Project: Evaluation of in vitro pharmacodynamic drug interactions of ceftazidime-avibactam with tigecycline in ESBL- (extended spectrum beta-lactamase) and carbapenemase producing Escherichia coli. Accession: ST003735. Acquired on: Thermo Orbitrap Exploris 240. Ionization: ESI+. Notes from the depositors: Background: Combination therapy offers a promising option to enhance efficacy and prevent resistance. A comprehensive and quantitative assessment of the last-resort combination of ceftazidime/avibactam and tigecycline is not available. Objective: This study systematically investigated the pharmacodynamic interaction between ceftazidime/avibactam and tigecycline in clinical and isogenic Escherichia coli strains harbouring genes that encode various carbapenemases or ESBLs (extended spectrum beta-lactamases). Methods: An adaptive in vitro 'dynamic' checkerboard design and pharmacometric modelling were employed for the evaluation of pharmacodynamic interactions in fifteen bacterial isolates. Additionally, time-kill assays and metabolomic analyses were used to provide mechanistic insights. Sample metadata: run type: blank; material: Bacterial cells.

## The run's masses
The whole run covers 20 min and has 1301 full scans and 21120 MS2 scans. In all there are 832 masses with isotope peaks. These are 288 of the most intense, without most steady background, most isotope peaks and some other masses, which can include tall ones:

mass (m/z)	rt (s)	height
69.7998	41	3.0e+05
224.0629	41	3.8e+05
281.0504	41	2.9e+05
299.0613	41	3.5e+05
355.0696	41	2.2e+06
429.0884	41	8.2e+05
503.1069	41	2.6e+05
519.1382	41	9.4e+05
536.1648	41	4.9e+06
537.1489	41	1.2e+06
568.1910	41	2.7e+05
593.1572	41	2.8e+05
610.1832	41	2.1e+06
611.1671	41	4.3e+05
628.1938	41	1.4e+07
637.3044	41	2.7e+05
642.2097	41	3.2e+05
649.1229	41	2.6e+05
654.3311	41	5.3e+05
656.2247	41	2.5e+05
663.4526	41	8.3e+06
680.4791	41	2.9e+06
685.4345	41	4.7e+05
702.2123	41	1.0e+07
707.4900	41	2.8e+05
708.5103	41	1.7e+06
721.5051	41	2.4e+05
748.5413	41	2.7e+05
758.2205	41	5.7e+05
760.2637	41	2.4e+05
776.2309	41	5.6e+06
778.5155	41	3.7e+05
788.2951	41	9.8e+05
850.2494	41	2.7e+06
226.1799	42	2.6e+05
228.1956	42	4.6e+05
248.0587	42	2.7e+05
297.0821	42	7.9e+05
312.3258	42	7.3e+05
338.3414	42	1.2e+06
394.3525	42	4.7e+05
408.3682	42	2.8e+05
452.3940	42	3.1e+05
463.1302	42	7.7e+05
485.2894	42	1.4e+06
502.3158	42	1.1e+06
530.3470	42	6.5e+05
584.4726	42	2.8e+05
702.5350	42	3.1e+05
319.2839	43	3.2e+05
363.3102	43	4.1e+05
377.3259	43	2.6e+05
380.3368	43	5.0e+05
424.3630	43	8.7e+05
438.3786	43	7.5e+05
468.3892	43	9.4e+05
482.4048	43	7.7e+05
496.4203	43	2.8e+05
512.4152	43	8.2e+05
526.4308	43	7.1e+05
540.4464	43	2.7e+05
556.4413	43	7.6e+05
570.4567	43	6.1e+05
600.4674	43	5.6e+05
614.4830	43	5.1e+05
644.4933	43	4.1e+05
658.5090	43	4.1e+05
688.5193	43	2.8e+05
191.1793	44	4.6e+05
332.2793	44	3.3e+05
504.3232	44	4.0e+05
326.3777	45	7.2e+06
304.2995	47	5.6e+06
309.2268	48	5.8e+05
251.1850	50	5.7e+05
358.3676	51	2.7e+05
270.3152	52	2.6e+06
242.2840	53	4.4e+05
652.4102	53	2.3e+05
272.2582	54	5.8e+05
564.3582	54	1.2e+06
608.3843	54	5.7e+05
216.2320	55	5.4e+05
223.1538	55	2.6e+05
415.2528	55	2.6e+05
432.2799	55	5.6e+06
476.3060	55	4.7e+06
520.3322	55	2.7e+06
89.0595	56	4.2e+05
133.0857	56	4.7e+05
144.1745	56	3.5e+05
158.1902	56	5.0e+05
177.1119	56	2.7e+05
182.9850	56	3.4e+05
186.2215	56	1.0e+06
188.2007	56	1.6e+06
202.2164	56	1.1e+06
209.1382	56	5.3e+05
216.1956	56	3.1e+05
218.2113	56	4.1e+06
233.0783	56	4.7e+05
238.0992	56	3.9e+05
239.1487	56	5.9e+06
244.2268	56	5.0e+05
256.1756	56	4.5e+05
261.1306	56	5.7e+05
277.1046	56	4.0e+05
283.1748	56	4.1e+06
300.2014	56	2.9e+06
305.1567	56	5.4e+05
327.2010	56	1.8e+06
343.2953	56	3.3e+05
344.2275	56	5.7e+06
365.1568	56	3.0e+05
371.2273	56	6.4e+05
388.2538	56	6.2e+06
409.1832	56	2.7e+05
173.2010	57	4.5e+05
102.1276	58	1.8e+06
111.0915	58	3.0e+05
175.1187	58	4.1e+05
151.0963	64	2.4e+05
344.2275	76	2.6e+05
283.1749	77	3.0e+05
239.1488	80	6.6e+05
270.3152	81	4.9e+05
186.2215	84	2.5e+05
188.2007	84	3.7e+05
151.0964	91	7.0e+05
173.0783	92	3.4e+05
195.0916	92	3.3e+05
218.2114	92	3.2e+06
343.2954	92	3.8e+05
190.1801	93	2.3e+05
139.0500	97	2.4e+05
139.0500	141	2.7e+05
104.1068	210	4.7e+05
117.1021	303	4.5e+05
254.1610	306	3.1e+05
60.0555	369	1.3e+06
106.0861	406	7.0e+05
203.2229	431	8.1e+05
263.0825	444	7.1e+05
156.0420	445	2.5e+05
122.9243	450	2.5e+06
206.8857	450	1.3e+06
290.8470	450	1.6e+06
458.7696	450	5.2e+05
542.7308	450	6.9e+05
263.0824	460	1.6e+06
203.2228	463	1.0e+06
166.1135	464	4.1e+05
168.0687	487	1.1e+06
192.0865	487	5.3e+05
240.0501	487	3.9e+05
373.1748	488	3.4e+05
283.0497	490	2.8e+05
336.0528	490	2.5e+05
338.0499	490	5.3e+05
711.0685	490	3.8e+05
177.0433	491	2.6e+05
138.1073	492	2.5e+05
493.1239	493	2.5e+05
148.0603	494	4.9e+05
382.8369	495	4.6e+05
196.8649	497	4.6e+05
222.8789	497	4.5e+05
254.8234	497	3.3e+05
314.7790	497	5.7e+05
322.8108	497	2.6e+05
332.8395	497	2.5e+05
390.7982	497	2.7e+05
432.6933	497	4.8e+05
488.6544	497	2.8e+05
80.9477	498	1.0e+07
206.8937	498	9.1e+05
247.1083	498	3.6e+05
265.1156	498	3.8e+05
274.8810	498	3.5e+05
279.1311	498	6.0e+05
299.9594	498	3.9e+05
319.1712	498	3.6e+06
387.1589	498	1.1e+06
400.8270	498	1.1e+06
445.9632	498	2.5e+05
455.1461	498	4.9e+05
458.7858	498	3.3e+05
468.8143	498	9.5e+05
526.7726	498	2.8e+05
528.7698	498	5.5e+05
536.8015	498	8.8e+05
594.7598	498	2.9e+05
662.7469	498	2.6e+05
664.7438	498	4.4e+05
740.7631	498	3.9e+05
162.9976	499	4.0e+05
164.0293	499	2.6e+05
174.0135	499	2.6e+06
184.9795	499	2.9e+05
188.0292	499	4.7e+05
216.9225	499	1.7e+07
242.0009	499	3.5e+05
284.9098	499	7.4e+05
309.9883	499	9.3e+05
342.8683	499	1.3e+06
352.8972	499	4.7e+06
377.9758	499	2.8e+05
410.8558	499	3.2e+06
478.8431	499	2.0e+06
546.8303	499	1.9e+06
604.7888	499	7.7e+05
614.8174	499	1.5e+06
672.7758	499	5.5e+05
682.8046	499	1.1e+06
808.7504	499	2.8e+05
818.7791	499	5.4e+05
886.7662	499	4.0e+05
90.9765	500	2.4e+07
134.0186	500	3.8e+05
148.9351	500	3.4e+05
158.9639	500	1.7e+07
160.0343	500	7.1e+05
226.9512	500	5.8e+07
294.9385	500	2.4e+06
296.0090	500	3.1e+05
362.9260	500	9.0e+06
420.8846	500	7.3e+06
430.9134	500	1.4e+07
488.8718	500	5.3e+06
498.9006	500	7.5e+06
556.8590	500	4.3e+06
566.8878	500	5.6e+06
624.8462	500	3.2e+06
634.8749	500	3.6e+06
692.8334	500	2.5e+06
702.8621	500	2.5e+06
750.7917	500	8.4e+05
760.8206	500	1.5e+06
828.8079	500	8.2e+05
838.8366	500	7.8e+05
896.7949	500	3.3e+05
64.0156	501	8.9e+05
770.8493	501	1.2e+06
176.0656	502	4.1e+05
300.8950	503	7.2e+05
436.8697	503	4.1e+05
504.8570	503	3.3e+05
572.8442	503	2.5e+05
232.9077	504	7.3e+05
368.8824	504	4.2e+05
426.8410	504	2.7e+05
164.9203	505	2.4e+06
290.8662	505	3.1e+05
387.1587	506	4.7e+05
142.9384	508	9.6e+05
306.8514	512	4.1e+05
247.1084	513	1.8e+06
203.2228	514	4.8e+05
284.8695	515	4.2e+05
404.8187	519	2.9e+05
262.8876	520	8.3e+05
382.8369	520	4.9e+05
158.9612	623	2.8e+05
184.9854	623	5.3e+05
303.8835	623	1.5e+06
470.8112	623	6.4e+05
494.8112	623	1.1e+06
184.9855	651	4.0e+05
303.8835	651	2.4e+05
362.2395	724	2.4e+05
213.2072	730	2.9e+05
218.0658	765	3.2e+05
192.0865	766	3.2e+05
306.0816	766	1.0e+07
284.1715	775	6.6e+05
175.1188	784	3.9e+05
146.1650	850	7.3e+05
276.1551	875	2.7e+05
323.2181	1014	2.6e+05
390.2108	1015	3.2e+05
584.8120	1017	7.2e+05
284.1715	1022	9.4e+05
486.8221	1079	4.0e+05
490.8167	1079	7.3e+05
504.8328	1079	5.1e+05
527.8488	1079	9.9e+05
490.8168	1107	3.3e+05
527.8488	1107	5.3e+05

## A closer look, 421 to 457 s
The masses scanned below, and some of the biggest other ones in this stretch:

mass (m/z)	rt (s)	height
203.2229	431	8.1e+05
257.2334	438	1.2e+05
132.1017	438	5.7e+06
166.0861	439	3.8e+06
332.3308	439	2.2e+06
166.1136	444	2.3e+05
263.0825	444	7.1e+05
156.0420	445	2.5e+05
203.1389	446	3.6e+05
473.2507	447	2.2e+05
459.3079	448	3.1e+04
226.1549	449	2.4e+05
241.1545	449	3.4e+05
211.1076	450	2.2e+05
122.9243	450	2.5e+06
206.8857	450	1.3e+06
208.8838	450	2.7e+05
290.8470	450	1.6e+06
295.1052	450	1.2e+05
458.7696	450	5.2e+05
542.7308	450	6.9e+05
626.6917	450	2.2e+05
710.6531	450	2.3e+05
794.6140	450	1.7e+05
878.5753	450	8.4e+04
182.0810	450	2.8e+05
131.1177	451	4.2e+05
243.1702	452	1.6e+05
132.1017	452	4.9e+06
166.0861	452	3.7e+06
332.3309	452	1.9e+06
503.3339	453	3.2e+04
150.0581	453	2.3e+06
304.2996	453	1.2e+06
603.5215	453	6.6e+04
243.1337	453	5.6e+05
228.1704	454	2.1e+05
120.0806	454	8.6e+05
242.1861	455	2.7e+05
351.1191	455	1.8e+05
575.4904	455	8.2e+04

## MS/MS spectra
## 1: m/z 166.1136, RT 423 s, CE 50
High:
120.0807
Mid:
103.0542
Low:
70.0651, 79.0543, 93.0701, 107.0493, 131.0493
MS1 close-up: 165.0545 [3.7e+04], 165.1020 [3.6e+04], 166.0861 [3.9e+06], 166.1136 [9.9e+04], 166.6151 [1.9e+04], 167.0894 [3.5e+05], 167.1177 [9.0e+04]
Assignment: Unassigned. The spectrum may be mixed.

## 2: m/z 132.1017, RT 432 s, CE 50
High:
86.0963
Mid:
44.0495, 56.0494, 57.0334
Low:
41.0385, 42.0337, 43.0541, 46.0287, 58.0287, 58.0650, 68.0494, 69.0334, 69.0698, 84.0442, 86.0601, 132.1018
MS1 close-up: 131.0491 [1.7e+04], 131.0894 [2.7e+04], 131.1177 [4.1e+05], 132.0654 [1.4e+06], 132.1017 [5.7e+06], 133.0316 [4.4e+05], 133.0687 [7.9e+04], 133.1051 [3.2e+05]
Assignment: Level 3: C6H13NO2 | [M+H]+ | Leucine or isomer | CC(C)CC(N)C(=O)O.
Peak assignments:
  41.0385 C3H5+ (C3H9NO2 lost)
  43.0541 C3H7+ (C3H7NO2 lost)
  44.0495 C2H6N+ (C4H8O2 lost)
  69.0698 C5H9+ (CH5NO2 lost)
  86.0963 C5H12N+ (CH2O2 lost)
  132.1018 C6H14NO2+ (precursor)

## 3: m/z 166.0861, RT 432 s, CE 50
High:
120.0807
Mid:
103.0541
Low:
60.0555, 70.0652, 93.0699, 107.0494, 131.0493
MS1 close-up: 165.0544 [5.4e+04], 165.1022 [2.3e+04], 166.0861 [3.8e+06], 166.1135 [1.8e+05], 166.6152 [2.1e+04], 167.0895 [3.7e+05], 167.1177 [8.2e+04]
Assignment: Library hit: Phenylalanine; C9H11NO2; [M+H]+; NC(Cc1ccccc1)C(=O)O.
Peak assignments:
  93.0699 C7H9+ (C2H3NO2 lost)
  103.0541 C8H7+ (CH5NO2 lost)
  107.0494 C7H7O+ (C2H5NO lost)
  120.0807 C8H10N+ (CH2O2 lost)
  131.0493 C9H7O+ (H2O + NH3 lost)

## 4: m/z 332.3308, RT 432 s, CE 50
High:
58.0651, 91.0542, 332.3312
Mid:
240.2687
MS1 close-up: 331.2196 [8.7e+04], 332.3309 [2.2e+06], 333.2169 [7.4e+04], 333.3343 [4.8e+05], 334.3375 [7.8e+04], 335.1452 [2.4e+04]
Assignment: Composition C23H42N+; not identified further. Class: Benzene and substituted derivatives.
Peak assignments:
  58.0651 C3H8N+
  91.0542 C7H7+
  240.2687 C16H34N+ (C7H8 lost)
  332.3312 C23H42N+ (precursor)

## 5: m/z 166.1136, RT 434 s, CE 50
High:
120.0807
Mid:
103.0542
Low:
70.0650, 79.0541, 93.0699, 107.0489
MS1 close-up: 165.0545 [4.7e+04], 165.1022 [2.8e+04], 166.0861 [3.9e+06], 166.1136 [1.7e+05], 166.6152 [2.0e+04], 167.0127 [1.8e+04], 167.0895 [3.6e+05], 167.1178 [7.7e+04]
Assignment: No confident match or formula. The spectrum may be mixed.

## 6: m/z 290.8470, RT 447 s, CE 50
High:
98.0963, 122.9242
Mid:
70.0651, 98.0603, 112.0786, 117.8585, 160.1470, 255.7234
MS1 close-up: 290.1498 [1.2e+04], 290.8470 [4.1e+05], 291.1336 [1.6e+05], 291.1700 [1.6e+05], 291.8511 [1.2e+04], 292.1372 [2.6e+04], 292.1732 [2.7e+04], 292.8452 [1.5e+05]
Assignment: Fragments with one fitting formula: 70.0651 C4H8N+. Commonly read as 70.0651 (proline immonium), though other structures fit.

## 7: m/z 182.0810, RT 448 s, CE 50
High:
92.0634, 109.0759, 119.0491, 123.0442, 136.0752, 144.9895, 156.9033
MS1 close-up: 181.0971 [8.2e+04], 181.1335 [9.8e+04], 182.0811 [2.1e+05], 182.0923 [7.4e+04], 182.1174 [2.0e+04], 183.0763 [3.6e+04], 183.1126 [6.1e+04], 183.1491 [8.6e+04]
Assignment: Composition C9H12NO3+; not identified further.
Possible structures for C9H11NO3 [M+H]+ (probability):
  Tyrosine, NC(Cc1ccc(O)cc1)C(=O)O, p=0.45
  o-Tyrosine, NC(Cc1ccccc1O)C(=O)O, p=0.13
  3-Hydroxyphenylalanine, NC(Cc1cccc(O)c1)C(=O)O, p=0.03
  something else, p=0.39
Peak assignments:
  119.0491 C8H7O+ (CH5NO2 lost)
  123.0442 C7H7O2+ (C2H5NO lost)
  136.0752 C8H10NO+ (CH2O2 lost)

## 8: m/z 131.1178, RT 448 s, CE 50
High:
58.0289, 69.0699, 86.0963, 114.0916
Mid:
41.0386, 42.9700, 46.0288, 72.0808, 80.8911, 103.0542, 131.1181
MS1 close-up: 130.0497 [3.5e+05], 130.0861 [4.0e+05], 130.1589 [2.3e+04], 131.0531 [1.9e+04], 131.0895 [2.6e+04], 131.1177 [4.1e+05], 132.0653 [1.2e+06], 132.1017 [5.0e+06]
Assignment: Likely formula C6H14N2O ([M+H]+, ion C6H15N2O+).
Possible structures for C6H14N2O [M+H]+ (probability):
  N-(5-aminopentyl)formamide, NCCCCCNC=O, p=0.45
  something else, p=0.55
Peak assignments:
  41.0386 C3H5+ (C3H10N2O lost)
  46.0288 CH4NO+ (C5H11N lost)
  58.0289 C2H4NO+ (C4H11N lost)
  69.0699 C5H9+ (CH6N2O lost)
  72.0808 C4H10N+ (C2H5NO lost)
  86.0963 C5H12N+ (CH3NO lost)
  114.0916 C6H12NO+ (NH3 lost)
  131.1181 C6H15N2O+ (precursor)

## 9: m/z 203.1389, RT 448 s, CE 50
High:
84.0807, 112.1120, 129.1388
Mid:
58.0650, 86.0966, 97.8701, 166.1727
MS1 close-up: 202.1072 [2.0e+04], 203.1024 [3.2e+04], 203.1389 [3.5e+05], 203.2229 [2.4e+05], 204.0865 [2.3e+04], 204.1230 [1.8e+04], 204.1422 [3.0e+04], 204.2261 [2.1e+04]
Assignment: Likely formula C9H18N2O3 ([M+H]+, ion C9H19N2O3+).
Peak assignments:
  58.0650 C3H8N+
  84.0807 C5H10N+
  86.0966 C5H12N+
  112.1120 C7H14N+ (C2H5NO3 lost)
  129.1388 C7H17N2+ (C2H2O3 lost)

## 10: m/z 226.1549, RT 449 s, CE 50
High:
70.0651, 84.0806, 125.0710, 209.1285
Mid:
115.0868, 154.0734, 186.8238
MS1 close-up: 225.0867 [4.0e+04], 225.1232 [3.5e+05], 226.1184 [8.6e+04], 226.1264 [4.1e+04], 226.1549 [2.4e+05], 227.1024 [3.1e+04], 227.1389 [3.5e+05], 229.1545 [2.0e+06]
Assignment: Likely formula C11H19N3O2 ([M+H]+, ion C11H20N3O2+).
Peak assignments:
  70.0651 C4H8N+
  84.0806 C5H10N+
  115.0868 C5H11N2O+
  125.0710 C6H9N2O+
  154.0734 C7H10N2O2+•
  209.1285 C11H17N2O2+ (NH3 lost)

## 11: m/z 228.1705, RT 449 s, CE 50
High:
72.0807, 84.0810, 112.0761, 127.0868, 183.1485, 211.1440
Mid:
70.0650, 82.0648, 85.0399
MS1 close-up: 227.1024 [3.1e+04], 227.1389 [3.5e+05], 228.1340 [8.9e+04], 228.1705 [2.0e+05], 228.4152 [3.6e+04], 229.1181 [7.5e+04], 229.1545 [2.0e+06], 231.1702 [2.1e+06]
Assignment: Composition C11H22N3O2+; not identified further.
Possible structures for C11H21N3O2 [M+H]+ (probability):
  3-(4-aminobutyl)-6-propan-2-ylpiperazine-2,5-dione, CC(C)C1NC(=O)C(CCCCN)NC1=O (in silico), p=0.10
  something else, p=0.90
Peak assignments:
  70.0650 C4H8N+
  72.0807 C4H10N+
  82.0648 C5H8N+
  84.0810 C5H10N+
  85.0399 C3H5N2O+
  112.0761 C6H10NO+
  127.0868 C6H11N2O+
  183.1485 C10H19N2O+ (CH3NO lost)
  211.1440 C11H19N2O2+ (NH3 lost)

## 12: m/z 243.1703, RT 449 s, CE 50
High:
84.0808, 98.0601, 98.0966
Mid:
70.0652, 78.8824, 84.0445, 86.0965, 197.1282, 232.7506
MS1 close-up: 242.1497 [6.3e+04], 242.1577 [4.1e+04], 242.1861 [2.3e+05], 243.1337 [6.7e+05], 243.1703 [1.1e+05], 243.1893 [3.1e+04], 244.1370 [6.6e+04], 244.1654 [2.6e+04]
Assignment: Composition C12H23N2O3+; not identified further.
Peak assignments:
  70.0652 C4H8N+
  84.0445 C4H6NO+
  84.0808 C5H10N+
  86.0965 C5H12N+
  98.0601 C5H8NO+
  98.0966 C6H12N+
  197.1282 C10H17N2O2+ (C2H6O lost)

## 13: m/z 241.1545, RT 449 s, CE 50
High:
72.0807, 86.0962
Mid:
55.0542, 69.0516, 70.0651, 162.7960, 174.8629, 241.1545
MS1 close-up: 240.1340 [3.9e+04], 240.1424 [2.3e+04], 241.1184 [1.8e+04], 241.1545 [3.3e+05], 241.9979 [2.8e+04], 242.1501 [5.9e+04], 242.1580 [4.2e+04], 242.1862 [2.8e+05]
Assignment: Composition C12H21N2O3+; not identified further.
Peak assignments:
  55.0542 C4H7+
  70.0651 C4H8N+
  72.0807 C4H10N+
  86.0962 C5H12N+
  241.1545 C12H21N2O3+ (precursor)

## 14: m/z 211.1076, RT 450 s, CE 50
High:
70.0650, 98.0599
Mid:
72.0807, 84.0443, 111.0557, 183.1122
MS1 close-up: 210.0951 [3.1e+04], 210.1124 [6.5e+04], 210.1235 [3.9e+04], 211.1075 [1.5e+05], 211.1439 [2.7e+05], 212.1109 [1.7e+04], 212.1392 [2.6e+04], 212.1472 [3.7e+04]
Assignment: Composition C10H15N2O3+; not identified further.
Peak assignments:
  70.0650 C4H8N+
  72.0807 C4H10N+
  84.0443 C4H6NO+
  98.0599 C5H8NO+
  111.0557 C5H7N2O+
  183.1122 C9H15N2O2+ (CO lost)

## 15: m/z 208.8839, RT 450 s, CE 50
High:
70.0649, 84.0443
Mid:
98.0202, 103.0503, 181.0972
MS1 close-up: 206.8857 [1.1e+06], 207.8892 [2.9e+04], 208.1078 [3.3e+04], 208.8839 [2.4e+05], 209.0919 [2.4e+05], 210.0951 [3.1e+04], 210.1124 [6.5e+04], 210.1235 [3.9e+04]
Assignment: No annotation. The spectrum may be mixed.

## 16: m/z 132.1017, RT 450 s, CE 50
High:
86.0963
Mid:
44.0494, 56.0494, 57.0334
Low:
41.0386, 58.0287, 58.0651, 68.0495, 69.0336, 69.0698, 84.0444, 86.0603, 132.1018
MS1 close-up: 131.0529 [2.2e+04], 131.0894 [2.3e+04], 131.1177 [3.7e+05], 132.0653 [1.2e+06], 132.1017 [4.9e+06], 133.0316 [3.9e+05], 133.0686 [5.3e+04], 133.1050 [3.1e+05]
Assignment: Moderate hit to Leucine, CC(C)CC(N)C(=O)O; C6H13NO2 as [M+H]+. The formula is firmer than the structure.
Peak assignments:
  41.0386 C3H5+ (C3H9NO2 lost)
  44.0494 C2H6N+ (C4H8O2 lost)
  69.0698 C5H9+ (CH5NO2 lost)
  86.0963 C5H12N+ (CH2O2 lost)
  132.1018 C6H14NO2+ (precursor)

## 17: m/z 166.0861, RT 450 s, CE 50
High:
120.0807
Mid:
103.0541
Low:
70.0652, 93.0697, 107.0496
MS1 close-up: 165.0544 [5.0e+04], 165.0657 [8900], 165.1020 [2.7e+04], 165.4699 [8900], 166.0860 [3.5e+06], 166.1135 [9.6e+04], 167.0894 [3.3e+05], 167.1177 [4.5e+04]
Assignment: Neutral formula C9H11NO2 ([M+H]+); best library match Phenylalanine, SMILES NC(Cc1ccccc1)C(=O)O. A positional isomer or stereoisomer could give the same spectrum.
Peak assignments:
  93.0697 C7H9+ (C2H3NO2 lost)
  103.0541 C8H7+ (CH5NO2 lost)
  107.0496 C7H7O+ (C2H5NO lost)
  120.0807 C8H10N+ (CH2O2 lost)

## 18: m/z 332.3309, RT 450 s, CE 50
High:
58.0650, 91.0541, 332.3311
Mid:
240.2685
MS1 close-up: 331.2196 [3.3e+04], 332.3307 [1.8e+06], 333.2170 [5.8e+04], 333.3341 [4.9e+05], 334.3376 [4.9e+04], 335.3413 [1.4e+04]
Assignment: Benzyl-dimethyl-tetradecylammonium, CCCCCCCCCCCCCC[N+](C)(C)Cc1ccccc1 or a close isomer (C23H42N, [M]+).
Peak assignments:
  58.0650 C3H8N+
  91.0541 C7H7+
  240.2685 C16H34N+ (C7H8 lost)
  332.3311 C23H42N+ (precursor)

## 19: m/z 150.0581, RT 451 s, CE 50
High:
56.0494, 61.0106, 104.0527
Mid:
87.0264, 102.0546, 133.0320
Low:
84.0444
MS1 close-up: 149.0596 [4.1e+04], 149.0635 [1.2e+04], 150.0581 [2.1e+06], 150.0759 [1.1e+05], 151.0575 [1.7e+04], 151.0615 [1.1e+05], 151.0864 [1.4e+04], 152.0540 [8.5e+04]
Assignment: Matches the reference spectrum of Methionine. Formula C5H11NO2S, ion [M+H]+, structure CSCCC(N)C(=O)O.
Peak assignments:
  56.0494 C3H6N+ (C2H6O2S lost)
  61.0106 C2H5S+ (C3H7NO2 lost)
  84.0444 C4H6NO+
  87.0264 C4H7S+ (CH5NO2 lost)
  102.0546 C4H8NO2+ (CH4S lost)
  104.0527 C4H10NS+ (CH2O2 lost)
  133.0320 C5H9O2S+ (NH3 lost)

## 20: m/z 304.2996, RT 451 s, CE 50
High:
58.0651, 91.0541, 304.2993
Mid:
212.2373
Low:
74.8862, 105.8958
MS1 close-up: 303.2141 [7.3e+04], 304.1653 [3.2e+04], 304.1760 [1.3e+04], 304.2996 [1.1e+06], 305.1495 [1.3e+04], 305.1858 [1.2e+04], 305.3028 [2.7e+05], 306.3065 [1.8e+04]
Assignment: Composition C21H38N+; not identified further. Class: Benzene and substituted derivatives.
Peak assignments:
  58.0651 C3H8N+
  91.0541 C7H7+
  212.2373 C14H30N+ (C7H8 lost)
  304.2993 C21H38N+ (precursor)

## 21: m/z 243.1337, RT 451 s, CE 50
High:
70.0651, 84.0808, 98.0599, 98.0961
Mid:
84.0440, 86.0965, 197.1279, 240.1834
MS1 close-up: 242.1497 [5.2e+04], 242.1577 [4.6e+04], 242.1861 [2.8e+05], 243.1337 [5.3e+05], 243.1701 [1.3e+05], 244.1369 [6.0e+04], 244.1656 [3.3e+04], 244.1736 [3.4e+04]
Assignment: Composition C11H19N2O4+; not identified further.
Peak assignments:
  70.0651 C4H8N+
  84.0440 C4H6NO+
  84.0808 C5H10N+
  86.0965 C5H12N+
  98.0599 C5H8NO+
  98.0961 C6H12N+
  197.1279 C10H17N2O2+ (CH2O2 lost)

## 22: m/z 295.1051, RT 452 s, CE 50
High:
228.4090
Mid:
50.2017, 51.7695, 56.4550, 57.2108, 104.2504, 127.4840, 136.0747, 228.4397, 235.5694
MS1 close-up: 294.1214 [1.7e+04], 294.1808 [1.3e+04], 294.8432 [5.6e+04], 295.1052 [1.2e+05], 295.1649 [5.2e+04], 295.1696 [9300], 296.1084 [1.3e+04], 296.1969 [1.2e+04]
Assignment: Composition C12H20KN2O4+; not identified further. This ion alone may not settle the call. Much of the strong signal is not assigned to this ion.

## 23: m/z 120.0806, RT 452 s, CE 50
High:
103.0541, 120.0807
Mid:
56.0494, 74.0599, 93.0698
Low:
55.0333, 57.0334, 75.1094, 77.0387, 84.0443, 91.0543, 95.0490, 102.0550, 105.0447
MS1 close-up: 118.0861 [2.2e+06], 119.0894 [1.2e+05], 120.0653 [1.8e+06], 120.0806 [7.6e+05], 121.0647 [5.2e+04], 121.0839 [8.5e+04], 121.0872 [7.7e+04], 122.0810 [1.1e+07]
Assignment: Composition C8H10N+; not identified further. Possibly formed in the source.
Peak assignments:
  56.0494 C3H6N+ (C5H4 lost)
  77.0387 C6H5+ (C2H5N lost)
  91.0543 C7H7+ (CH3N lost)
  93.0698 C7H9+ (HCN lost)
  103.0541 C8H7+ (NH3 lost)
  120.0807 C8H10N+ (precursor)

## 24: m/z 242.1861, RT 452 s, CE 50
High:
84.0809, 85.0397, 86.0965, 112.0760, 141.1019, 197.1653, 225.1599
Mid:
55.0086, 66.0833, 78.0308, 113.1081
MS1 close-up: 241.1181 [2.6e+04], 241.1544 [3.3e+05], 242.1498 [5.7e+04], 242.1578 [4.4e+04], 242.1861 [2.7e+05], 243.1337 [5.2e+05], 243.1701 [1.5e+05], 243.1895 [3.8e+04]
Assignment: Likely formula C12H23N3O2 ([M+H]+, ion C12H24N3O2+).
Possible structures for C12H23N3O2 [M+H]+ (probability):
  3-(4-aminobutyl)-6-(2-methylpropyl)piperazine-2,5-dione, CC(C)CC1NC(=O)C(CCCCN)NC1=O, p=0.34
  3-(4-aminobutyl)-6-[(2S)-butan-2-yl]piperazine-2,5-dione, CCC(C)C1NC(=O)C(CCCCN)NC1=O (in silico), p=0.12
  something else, p=0.54
Peak assignments:
  84.0809 C5H10N+
  85.0397 C3H5N2O+
  86.0965 C5H12N+
  112.0760 C6H10NO+
  113.1081 C6H13N2+
  141.1019 C7H13N2O+
  197.1653 C11H21N2O+ (CH3NO lost)
  225.1599 C12H21N2O2+ (NH3 lost)

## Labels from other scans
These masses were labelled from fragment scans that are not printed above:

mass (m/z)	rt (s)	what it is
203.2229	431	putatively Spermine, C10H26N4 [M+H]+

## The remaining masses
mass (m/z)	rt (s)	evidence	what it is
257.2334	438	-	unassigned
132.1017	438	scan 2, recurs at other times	tentatively Leucine or an isomer, C6H13NO2 [M+H]+ (perhaps background, or a peak's tail)
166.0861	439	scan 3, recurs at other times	putatively Phenylalanine, C9H11NO2 [M+H]+ (perhaps background, or a peak's tail)
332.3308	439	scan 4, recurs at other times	C23H42N+ (perhaps background, or a peak's tail)
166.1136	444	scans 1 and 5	unassigned
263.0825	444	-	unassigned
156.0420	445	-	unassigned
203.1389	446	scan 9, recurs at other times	probably C9H18N2O3 [M+H]+ (perhaps background, or a peak's tail)
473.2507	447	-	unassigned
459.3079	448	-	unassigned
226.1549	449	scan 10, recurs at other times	probably C11H19N3O2 [M+H]+ (perhaps background, or a peak's tail)
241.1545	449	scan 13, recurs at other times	C12H21N2O3+ (perhaps background, or a peak's tail)
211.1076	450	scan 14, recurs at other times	C10H15N2O3+ (perhaps background, or a peak's tail)
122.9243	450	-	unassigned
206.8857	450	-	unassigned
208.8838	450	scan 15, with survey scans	probably an isotope peak of 206.8857
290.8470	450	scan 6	unassigned
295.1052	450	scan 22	probably C12H20KN2O4+ (the spectrum may be mixed)
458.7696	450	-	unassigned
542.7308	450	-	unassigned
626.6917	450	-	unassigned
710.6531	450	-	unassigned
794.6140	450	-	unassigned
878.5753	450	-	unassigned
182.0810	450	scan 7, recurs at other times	C9H12NO3+ (perhaps background, or a peak's tail)
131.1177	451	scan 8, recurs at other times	probably C6H14N2O [M+H]+ (perhaps background, or a peak's tail)
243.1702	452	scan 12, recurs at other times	C12H23N2O3+ (perhaps background, or a peak's tail)
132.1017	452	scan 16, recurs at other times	tentatively Leucine or an isomer, C6H13NO2 [M+H]+ (perhaps background, or a peak's tail)
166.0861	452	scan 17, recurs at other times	putatively Phenylalanine, C9H11NO2 [M+H]+ (perhaps background, or a peak's tail)
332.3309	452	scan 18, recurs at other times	Benzyl-dimethyl-tetradecylammonium or an isomer, C23H42N [M]+, usually a lab contaminant (perhaps background, or a peak's tail)
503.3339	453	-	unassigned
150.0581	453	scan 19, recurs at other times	putatively Methionine, C5H11NO2S [M+H]+ (perhaps background, or a peak's tail)
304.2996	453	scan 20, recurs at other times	C21H38N+ (perhaps background, or a peak's tail)
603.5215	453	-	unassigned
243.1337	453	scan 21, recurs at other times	C11H19N2O4+ (perhaps background, or a peak's tail)
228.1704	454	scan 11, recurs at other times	C11H22N3O2+ (perhaps background, or a peak's tail)
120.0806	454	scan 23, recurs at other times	C8H10N+ (perhaps background, or a peak's tail)
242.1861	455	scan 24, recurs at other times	probably C12H23N3O2 [M+H]+ (perhaps background, or a peak's tail)
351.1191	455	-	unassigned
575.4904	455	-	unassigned